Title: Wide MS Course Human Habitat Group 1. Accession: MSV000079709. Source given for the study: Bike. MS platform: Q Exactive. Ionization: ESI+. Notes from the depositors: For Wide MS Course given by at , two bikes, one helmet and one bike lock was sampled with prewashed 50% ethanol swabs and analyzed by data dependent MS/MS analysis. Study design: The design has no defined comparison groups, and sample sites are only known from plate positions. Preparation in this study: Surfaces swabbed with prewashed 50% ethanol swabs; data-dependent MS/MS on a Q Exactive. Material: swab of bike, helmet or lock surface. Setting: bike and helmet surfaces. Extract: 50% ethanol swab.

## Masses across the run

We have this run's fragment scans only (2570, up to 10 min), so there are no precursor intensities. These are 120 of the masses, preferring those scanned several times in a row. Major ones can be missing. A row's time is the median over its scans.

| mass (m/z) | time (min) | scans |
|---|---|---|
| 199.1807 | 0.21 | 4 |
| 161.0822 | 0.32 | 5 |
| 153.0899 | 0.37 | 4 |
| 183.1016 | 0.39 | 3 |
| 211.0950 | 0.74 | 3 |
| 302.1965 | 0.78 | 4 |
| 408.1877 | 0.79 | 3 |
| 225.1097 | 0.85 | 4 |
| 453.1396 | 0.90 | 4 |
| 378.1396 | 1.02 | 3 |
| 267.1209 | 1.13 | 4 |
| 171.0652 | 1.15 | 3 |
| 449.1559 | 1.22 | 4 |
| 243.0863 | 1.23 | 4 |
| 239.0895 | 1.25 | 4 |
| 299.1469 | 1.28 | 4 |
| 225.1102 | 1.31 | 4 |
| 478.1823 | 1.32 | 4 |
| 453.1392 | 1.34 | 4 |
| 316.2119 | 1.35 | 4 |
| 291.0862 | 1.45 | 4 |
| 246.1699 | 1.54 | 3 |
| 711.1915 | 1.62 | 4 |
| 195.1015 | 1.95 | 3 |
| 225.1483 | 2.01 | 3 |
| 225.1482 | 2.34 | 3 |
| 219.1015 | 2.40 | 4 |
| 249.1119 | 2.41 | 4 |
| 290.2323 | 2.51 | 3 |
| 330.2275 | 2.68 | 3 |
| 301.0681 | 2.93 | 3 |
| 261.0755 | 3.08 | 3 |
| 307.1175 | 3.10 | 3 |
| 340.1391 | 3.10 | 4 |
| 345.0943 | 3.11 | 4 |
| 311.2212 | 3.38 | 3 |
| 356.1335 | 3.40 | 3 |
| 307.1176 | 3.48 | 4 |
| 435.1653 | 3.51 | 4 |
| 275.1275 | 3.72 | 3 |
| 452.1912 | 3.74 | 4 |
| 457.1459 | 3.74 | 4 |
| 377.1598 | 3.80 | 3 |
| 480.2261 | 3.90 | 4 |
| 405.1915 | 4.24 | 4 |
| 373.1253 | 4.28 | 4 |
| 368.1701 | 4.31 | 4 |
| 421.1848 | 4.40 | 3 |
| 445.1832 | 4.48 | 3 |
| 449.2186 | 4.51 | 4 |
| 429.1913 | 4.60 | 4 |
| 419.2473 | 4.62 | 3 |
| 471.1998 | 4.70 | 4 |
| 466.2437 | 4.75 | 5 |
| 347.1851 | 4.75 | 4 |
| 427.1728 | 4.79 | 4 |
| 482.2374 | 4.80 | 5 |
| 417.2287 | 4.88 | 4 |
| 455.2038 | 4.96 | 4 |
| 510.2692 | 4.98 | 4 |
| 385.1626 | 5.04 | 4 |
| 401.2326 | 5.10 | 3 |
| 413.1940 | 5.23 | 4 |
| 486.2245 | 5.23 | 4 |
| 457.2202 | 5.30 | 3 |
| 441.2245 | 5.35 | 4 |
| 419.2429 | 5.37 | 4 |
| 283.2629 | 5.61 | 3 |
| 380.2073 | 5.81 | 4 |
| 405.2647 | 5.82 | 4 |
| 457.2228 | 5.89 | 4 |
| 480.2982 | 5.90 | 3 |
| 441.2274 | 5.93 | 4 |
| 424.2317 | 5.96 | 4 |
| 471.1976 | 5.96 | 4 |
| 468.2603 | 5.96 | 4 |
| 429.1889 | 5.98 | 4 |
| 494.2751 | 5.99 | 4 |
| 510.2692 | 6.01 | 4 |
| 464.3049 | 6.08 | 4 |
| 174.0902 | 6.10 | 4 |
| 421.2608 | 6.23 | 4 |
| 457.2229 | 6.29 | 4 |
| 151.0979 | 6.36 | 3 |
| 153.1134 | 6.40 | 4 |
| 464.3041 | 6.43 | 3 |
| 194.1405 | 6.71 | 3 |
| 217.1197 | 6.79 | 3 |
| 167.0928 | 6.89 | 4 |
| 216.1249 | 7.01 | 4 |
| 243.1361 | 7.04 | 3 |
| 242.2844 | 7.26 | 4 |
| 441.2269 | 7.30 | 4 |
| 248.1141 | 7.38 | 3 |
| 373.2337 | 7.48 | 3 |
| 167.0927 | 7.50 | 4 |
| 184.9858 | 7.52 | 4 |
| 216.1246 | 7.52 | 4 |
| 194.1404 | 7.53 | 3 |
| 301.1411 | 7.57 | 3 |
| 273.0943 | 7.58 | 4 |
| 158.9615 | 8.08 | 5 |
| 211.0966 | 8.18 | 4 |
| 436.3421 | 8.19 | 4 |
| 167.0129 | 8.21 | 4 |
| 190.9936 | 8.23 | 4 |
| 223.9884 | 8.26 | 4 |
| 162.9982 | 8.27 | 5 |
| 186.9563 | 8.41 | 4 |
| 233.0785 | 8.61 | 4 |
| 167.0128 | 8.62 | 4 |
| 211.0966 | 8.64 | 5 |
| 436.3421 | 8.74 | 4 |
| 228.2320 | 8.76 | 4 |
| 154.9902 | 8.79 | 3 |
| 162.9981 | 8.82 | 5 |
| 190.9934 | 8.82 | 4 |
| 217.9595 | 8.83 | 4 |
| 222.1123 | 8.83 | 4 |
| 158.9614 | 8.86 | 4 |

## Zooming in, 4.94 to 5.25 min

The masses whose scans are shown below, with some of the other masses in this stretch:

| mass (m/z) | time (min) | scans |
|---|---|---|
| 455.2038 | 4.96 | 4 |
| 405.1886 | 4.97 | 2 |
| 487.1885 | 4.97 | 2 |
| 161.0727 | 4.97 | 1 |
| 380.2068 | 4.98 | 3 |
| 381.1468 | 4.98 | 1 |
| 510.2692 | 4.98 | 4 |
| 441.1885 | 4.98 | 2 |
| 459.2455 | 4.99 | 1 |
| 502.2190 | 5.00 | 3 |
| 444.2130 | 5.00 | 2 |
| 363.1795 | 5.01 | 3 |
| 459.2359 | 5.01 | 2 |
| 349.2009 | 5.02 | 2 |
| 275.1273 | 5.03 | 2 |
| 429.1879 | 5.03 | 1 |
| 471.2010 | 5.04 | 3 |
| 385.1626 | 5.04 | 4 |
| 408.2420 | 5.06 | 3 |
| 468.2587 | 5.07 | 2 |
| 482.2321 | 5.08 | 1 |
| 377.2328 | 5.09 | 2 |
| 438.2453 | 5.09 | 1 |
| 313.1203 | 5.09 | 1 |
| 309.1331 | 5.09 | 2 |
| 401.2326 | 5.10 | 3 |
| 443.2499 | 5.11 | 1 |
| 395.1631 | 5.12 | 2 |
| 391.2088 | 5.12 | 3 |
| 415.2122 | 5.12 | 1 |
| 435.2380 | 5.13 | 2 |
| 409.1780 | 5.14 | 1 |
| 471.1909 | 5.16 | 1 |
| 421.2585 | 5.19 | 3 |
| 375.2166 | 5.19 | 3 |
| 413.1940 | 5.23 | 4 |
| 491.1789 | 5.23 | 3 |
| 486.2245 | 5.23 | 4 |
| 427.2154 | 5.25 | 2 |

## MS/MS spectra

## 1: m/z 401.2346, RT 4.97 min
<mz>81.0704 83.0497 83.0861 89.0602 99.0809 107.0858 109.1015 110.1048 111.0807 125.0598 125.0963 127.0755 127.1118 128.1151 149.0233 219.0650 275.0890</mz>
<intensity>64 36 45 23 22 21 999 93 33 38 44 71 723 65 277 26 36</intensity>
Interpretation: Candidate ion formulas, none certain: C21H37O5S+ 0.61. The first would be C21H36O5S as [M+H]+. If C21H37O5S+: fragment formulas: 127.1118 C8H15O+, 127.0755 C7H11O2+, 109.1015 C8H13+, 83.0861 C6H11+, 81.0704 C6H9+.

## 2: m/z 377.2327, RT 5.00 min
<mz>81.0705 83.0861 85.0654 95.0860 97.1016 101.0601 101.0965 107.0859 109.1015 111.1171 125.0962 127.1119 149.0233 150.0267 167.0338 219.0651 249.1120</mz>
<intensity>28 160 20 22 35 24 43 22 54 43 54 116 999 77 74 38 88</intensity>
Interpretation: C22H33O5+; most likely C22H32O5 as [M+H]+. No structure assigned. (p = 0.84).
Fragment ions:
- 83.0861: C6H11+
- 101.0965: C6H13O+
- 109.1015: C8H13+
- 111.1171: C8H15+
- 127.1119: C8H15O+
- 167.0338: C8H7O4+
- 249.1120: C14H17O4+

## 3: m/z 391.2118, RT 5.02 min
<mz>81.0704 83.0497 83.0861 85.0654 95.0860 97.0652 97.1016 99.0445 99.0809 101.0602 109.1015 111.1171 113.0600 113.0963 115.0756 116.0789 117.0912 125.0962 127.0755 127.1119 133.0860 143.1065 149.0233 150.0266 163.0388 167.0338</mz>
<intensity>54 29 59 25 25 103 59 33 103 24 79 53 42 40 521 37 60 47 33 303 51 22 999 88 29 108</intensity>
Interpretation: C22H31O6+; most likely C22H30O6 as [M+H]+. No structure assigned. (p = 0.84).
Fragment ions:
- 81.0704: C6H9+
- 83.0861: C6H11+
- 97.0652: C6H9O+
- 97.1016: C7H13+
- 99.0809: C6H11O+
- 109.1015: C8H13+
- 111.1171: C8H15+
- 113.0600: C6H9O2+
- 115.0756: C6H11O2+
- 117.0912: C6H13O2+
- 127.1119: C8H15O+
- 167.0338: C8H7O4+

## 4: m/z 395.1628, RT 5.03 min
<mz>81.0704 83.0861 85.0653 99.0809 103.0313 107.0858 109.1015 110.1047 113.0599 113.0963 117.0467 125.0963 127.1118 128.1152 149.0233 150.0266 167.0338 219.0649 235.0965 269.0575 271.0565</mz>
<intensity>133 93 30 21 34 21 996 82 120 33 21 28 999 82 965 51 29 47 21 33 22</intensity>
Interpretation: Small ions: 127.1118 C8H15O+, 113.0599 C6H9O2+, 109.1015 C8H13+, 83.0861 C6H11+, 81.0704 C6H9+. Candidate ion formulas, none certain: C19H27N2O5S+ 0.13.

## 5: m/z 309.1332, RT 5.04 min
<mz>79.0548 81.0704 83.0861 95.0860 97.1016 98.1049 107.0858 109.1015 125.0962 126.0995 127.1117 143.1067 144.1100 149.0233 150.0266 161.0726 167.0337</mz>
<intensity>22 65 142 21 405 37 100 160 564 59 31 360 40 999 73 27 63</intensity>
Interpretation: [M+H]+ of C16H20O6; probably Mono-(2-ethyl-5-carboxypentyl) phthalate, CCC(CCCC(=O)O)COC(=O)c1ccccc1C(=O)O or a near isomer. (p = 0.80).
Candidates for C16H20O6 [M+H]+, with the chance of each:
- Mono-(2-ethyl-5-carboxypentyl) phthalate, CCC(CCCC(=O)O)COC(=O)c1ccccc1C(=O)O: 0.24
- mono[2-(carboxymethyl)hexyl] phthalate, CCCCC(COC(=O)c1ccccc1C(=O)O)CC(=O)O: 0.18
- mono(7-carboxyheptyl) phthalate, O=C(O)CCCCCCCOC(=O)c1ccccc1C(=O)O: 0.04
- Mono(2-ethyl-5-carboxypentyl) terephthalate, CCC(CCCC(=O)O)COC(=O)c1ccc(C(=O)O)cc1: 0.03
- something else: 0.51
Fragment ions:
- 81.0704: C6H9+
- 83.0861: C6H11+
- 97.1016: C7H13+
- 107.0858: C8H11+
- 109.1015: C8H13+
- 143.1067: C8H15O2+
- 167.0337: C8H7O4+

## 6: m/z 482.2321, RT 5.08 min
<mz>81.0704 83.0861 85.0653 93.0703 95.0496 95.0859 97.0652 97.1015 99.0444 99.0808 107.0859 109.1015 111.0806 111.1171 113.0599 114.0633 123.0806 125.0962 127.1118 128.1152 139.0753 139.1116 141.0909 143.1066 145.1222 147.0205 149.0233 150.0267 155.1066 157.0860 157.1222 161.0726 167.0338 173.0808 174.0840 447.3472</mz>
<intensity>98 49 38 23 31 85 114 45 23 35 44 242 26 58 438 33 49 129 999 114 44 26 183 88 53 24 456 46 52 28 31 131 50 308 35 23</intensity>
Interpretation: Candidate ion formulas, none certain: C31H32NO4+ 0.66. The first would be C31H31NO4 as [M+H]+. If C31H32NO4+: fragments: 173.0808 C8H13O4+, 167.0338 C8H7O4+, 155.1066 C9H15O2+, 145.1222 C8H17O2+, 143.1066 C8H15O2+, 141.0909 C8H13O2+, 139.0753 C8H11O2+, 127.1118 C8H15O+, 113.0599 C6H9O2+, 111.1171 C8H15+, 109.1015 C8H13+, 107.0859 C8H11+, 97.1015 C7H13+, 97.0652 C6H9O+, 95.0859 C7H11+, 83.0861 C6H11+, 81.0704 C6H9+.

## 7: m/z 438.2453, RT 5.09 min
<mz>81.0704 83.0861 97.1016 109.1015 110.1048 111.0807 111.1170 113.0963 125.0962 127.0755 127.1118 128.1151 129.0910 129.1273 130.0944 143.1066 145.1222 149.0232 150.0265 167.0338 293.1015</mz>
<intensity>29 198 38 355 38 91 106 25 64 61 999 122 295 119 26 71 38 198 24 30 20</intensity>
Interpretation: Small ions: 143.1066 C8H15O2+, 129.1273 C8H17O+, 129.0910 C7H13O2+, 127.1118 C8H15O+, 127.0755 C7H11O2+, 111.1170 C8H15+, 111.0807 C7H11O+, 109.1015 C8H13+, 83.0861 C6H11+.

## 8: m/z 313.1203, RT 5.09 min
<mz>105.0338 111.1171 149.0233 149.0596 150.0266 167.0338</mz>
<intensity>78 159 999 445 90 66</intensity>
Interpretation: Candidate ion formulas, none certain: C15H22O5P+ 0.57. The first would be C15H21O5P as [M+H]+. If C15H22O5P+: assigned product ions: 149.0596 C9H9O2+, 111.1171 C8H15+, 105.0338 C7H5O+.

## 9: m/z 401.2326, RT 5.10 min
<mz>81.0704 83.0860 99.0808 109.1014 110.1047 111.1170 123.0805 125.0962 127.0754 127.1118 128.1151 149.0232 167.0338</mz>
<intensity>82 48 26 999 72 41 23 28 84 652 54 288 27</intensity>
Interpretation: Candidate ion formulas, none certain: C24H33O5+ 0.86. If C24H33O5+: assigned ions: 127.1118 C8H15O+, 127.0754 C7H11O2+, 111.1170 C8H15+, 109.1014 C8H13+, 83.0860 C6H11+, 81.0704 C6H9+.

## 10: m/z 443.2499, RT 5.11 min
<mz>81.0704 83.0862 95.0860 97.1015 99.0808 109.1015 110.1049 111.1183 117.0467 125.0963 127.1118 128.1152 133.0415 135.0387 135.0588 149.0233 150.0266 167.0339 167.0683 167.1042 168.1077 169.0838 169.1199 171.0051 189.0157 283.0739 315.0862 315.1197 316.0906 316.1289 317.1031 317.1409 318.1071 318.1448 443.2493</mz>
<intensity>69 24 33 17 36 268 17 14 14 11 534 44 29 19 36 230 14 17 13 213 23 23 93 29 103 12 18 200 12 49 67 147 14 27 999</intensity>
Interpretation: Small ions: 127.1118 C8H15O+, 109.1015 C8H13+, 99.0808 C6H11O+, 95.0860 C7H11+, 81.0704 C6H9+.

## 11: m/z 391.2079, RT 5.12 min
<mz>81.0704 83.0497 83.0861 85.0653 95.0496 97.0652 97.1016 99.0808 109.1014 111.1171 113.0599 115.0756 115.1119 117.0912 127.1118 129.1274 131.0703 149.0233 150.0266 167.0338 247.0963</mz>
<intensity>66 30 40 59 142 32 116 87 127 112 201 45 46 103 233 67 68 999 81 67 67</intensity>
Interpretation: Small ions: 131.0703 C6H11O3+, 129.1274 C8H17O+, 127.1118 C8H15O+, 117.0912 C6H13O2+, 113.0599 C6H9O2+, 111.1171 C8H15+, 109.1014 C8H13+, 99.0808 C6H11O+, 97.1016 C7H13+, 95.0496 C6H7O+, 85.0653 C5H9O+, 81.0704 C6H9+.

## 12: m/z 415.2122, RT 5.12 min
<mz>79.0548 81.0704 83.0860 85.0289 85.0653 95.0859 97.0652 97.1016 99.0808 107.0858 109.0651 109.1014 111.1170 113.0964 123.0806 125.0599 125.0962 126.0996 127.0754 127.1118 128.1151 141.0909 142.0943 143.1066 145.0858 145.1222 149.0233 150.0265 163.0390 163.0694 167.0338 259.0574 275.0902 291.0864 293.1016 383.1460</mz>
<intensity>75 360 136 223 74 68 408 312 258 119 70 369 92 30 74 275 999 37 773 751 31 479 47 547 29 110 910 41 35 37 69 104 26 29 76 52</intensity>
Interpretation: Ion formula probably C24H31O6+. (p = 0.63).
Fragment ions:
- 79.0548: C6H7+
- 81.0704: C6H9+
- 83.0860: C6H11+
- 85.0289: C4H5O2+
- 85.0653: C5H9O+
- 95.0859: C7H11+
- 97.0652: C6H9O+
- 97.1016: C7H13+
- 99.0808: C6H11O+
- 107.0858: C8H11+
- 109.0651: C7H9O+
- 109.1014: C8H13+
- 111.1170: C8H15+
- 125.0599: C7H9O2+
- 127.0754: C7H11O2+
- 127.1118: C8H15O+
- 141.0909: C8H13O2+
- 143.1066: C8H15O2+
- 145.1222: C8H17O2+
- 167.0338: C8H7O4+
- 293.1016: C15H17O6+

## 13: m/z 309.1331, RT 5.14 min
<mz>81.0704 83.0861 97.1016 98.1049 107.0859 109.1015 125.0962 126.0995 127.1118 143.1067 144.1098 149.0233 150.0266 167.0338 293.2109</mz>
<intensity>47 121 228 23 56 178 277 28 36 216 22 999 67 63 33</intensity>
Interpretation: [M+H]+ of C16H20O6; probably Mono-(2-ethyl-5-carboxypentyl) phthalate, CCC(CCCC(=O)O)COC(=O)c1ccccc1C(=O)O or a near isomer. (p = 0.79).
Candidates for C16H20O6 [M+H]+, with the chance of each:
- Mono-(2-ethyl-5-carboxypentyl) phthalate, CCC(CCCC(=O)O)COC(=O)c1ccccc1C(=O)O: 0.24
- mono[2-(carboxymethyl)hexyl] phthalate, CCCCC(COC(=O)c1ccccc1C(=O)O)CC(=O)O: 0.18
- mono(7-carboxyheptyl) phthalate, O=C(O)CCCCCCCOC(=O)c1ccccc1C(=O)O: 0.04
- Mono(2-ethyl-5-carboxypentyl) terephthalate, CCC(CCCC(=O)O)COC(=O)c1ccc(C(=O)O)cc1: 0.03
- something else: 0.51
Fragment ions:
- 81.0704: C6H9+
- 83.0861: C6H11+
- 97.1016: C7H13+
- 107.0859: C8H11+
- 109.1015: C8H13+
- 143.1067: C8H15O2+
- 167.0338: C8H7O4+

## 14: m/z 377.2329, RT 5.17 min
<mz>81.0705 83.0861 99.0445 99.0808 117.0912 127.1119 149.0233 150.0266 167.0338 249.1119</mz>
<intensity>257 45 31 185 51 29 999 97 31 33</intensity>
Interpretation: C22H33O5+; most likely C22H32O5 as [M+H]+. No structure assigned. This scan alone may not settle the call. (p = 0.77).
Fragment ions:
- 81.0705: C6H9+
- 83.0861: C6H11+
- 99.0808: C6H11O+
- 117.0912: C6H13O2+

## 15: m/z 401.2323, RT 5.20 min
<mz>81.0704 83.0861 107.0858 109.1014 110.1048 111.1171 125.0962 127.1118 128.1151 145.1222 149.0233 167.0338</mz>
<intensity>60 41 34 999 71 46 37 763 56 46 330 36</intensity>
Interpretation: Tentatively Abiesadine q, CC(C)c1ccc2c(c1)C(=O)CC1C(C)(COC(=O)CCC(=O)O)CCCC21C or a related isomer (C24H32O5, [M+H]+). (p = 0.51). Likely class: Prenol lipids. This scan alone may not settle the call.
Candidates for C24H32O5 [M+H]+, with the chance of each:
- Abiesadine q, CC(C)c1ccc2c(c1)C(=O)CC1C(C)(COC(=O)CCC(=O)O)CCCC21C: 0.36
- COC(=O)CC(=O)OCC1(C)CCCC2(C)c3ccc(C(C)C)cc3C(=O)CC12 (in silico): 0.03
- something else: 0.61
Fragment ions:
- 81.0704: C6H9+
- 83.0861: C6H11+
- 109.1014: C8H13+
- 111.1171: C8H15+
- 127.1118: C8H15O+
- 145.1222: C8H17O2+

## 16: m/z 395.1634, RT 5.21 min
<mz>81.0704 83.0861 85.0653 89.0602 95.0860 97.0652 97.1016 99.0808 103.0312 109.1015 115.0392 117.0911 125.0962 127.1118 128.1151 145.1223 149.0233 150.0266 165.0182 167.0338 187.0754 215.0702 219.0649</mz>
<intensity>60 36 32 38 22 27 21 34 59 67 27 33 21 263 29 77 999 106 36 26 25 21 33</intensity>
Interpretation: Candidate ion formulas, none certain: C19H27N2O5S+ 0.56. The first would be C19H26N2O5S as [M+H]+. If C19H27N2O5S+: assigned ions: 145.1223 C8H17O2+, 127.1118 C8H15O+, 109.1015 C8H13+, 81.0704 C6H9+.

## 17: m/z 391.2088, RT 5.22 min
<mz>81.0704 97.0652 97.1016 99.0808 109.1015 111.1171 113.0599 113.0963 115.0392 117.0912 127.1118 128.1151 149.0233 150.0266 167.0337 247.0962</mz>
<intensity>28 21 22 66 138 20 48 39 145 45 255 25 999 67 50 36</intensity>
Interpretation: Ion formula probably C20H32NaO6+. This ion alone may not settle the call. (p = 0.54).
Fragment ions:
- 99.0808: C6H11O+
- 109.1015: C8H13+
- 113.0599: C6H9O2+
- 115.0392: C5H7O3+
- 117.0912: C6H13O2+
- 127.1118: C8H15O+
- 167.0337: C8H7O4+

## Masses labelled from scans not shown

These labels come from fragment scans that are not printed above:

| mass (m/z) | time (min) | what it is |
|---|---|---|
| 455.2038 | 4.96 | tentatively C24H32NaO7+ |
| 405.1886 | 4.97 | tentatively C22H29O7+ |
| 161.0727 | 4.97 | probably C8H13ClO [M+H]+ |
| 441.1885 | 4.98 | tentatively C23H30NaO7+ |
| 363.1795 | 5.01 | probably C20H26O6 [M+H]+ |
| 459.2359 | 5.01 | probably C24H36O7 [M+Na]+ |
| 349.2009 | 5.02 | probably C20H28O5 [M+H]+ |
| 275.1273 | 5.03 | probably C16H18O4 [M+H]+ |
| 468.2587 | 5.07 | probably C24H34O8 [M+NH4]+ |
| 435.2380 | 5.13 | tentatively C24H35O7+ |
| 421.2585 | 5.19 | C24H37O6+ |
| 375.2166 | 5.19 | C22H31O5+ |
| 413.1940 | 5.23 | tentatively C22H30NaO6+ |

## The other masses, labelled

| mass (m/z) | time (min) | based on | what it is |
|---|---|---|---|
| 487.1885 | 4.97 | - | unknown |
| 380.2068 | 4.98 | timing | probably [M+NH4]+ of the molecule that gives 363.1795 (C20H26O6) |
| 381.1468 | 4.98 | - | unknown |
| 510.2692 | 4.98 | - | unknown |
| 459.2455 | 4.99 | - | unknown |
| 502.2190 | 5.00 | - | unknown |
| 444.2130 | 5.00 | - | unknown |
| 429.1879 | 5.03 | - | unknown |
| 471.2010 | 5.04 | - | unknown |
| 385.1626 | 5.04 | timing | probably [M+Na]+ of the molecule that gives 363.1795 (C20H26O6) |
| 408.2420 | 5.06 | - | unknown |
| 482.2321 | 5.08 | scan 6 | unknown |
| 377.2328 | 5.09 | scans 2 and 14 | probably C22H32O5 [M+H]+ |
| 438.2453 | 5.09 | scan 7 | unknown |
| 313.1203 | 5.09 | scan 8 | unknown |
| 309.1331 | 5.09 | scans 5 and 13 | likely Mono-(2-ethyl-5-carboxypentyl) phthalate or an isomer, C16H20O6 [M+H]+, usually a lab contaminant |
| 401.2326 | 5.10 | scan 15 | tentatively Abiesadine q or an isomer, C24H32O5 [M+H]+ |
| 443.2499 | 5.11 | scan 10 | unknown |
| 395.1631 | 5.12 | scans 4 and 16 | unknown |
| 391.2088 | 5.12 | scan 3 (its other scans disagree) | probably C22H30O6 [M+H]+ |
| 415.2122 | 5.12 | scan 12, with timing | probably [M+H-2H2O]+ of the molecule that gives 468.2587 (C24H34O8) |
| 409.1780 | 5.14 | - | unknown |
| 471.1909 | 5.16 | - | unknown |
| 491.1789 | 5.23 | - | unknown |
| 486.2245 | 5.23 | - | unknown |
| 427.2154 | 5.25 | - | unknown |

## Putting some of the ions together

- At 5.01 min, 3 masses probably come from one molecule, C20H26O6: 363.1795 [M+H]+, 385.1626 [M+Na]+ and 380.2068 [M+NH4]+.
- At 5.07 min, 2 masses probably come from one molecule, C24H34O8: 468.2587 [M+NH4]+ and 415.2122 [M+H-2H2O]+.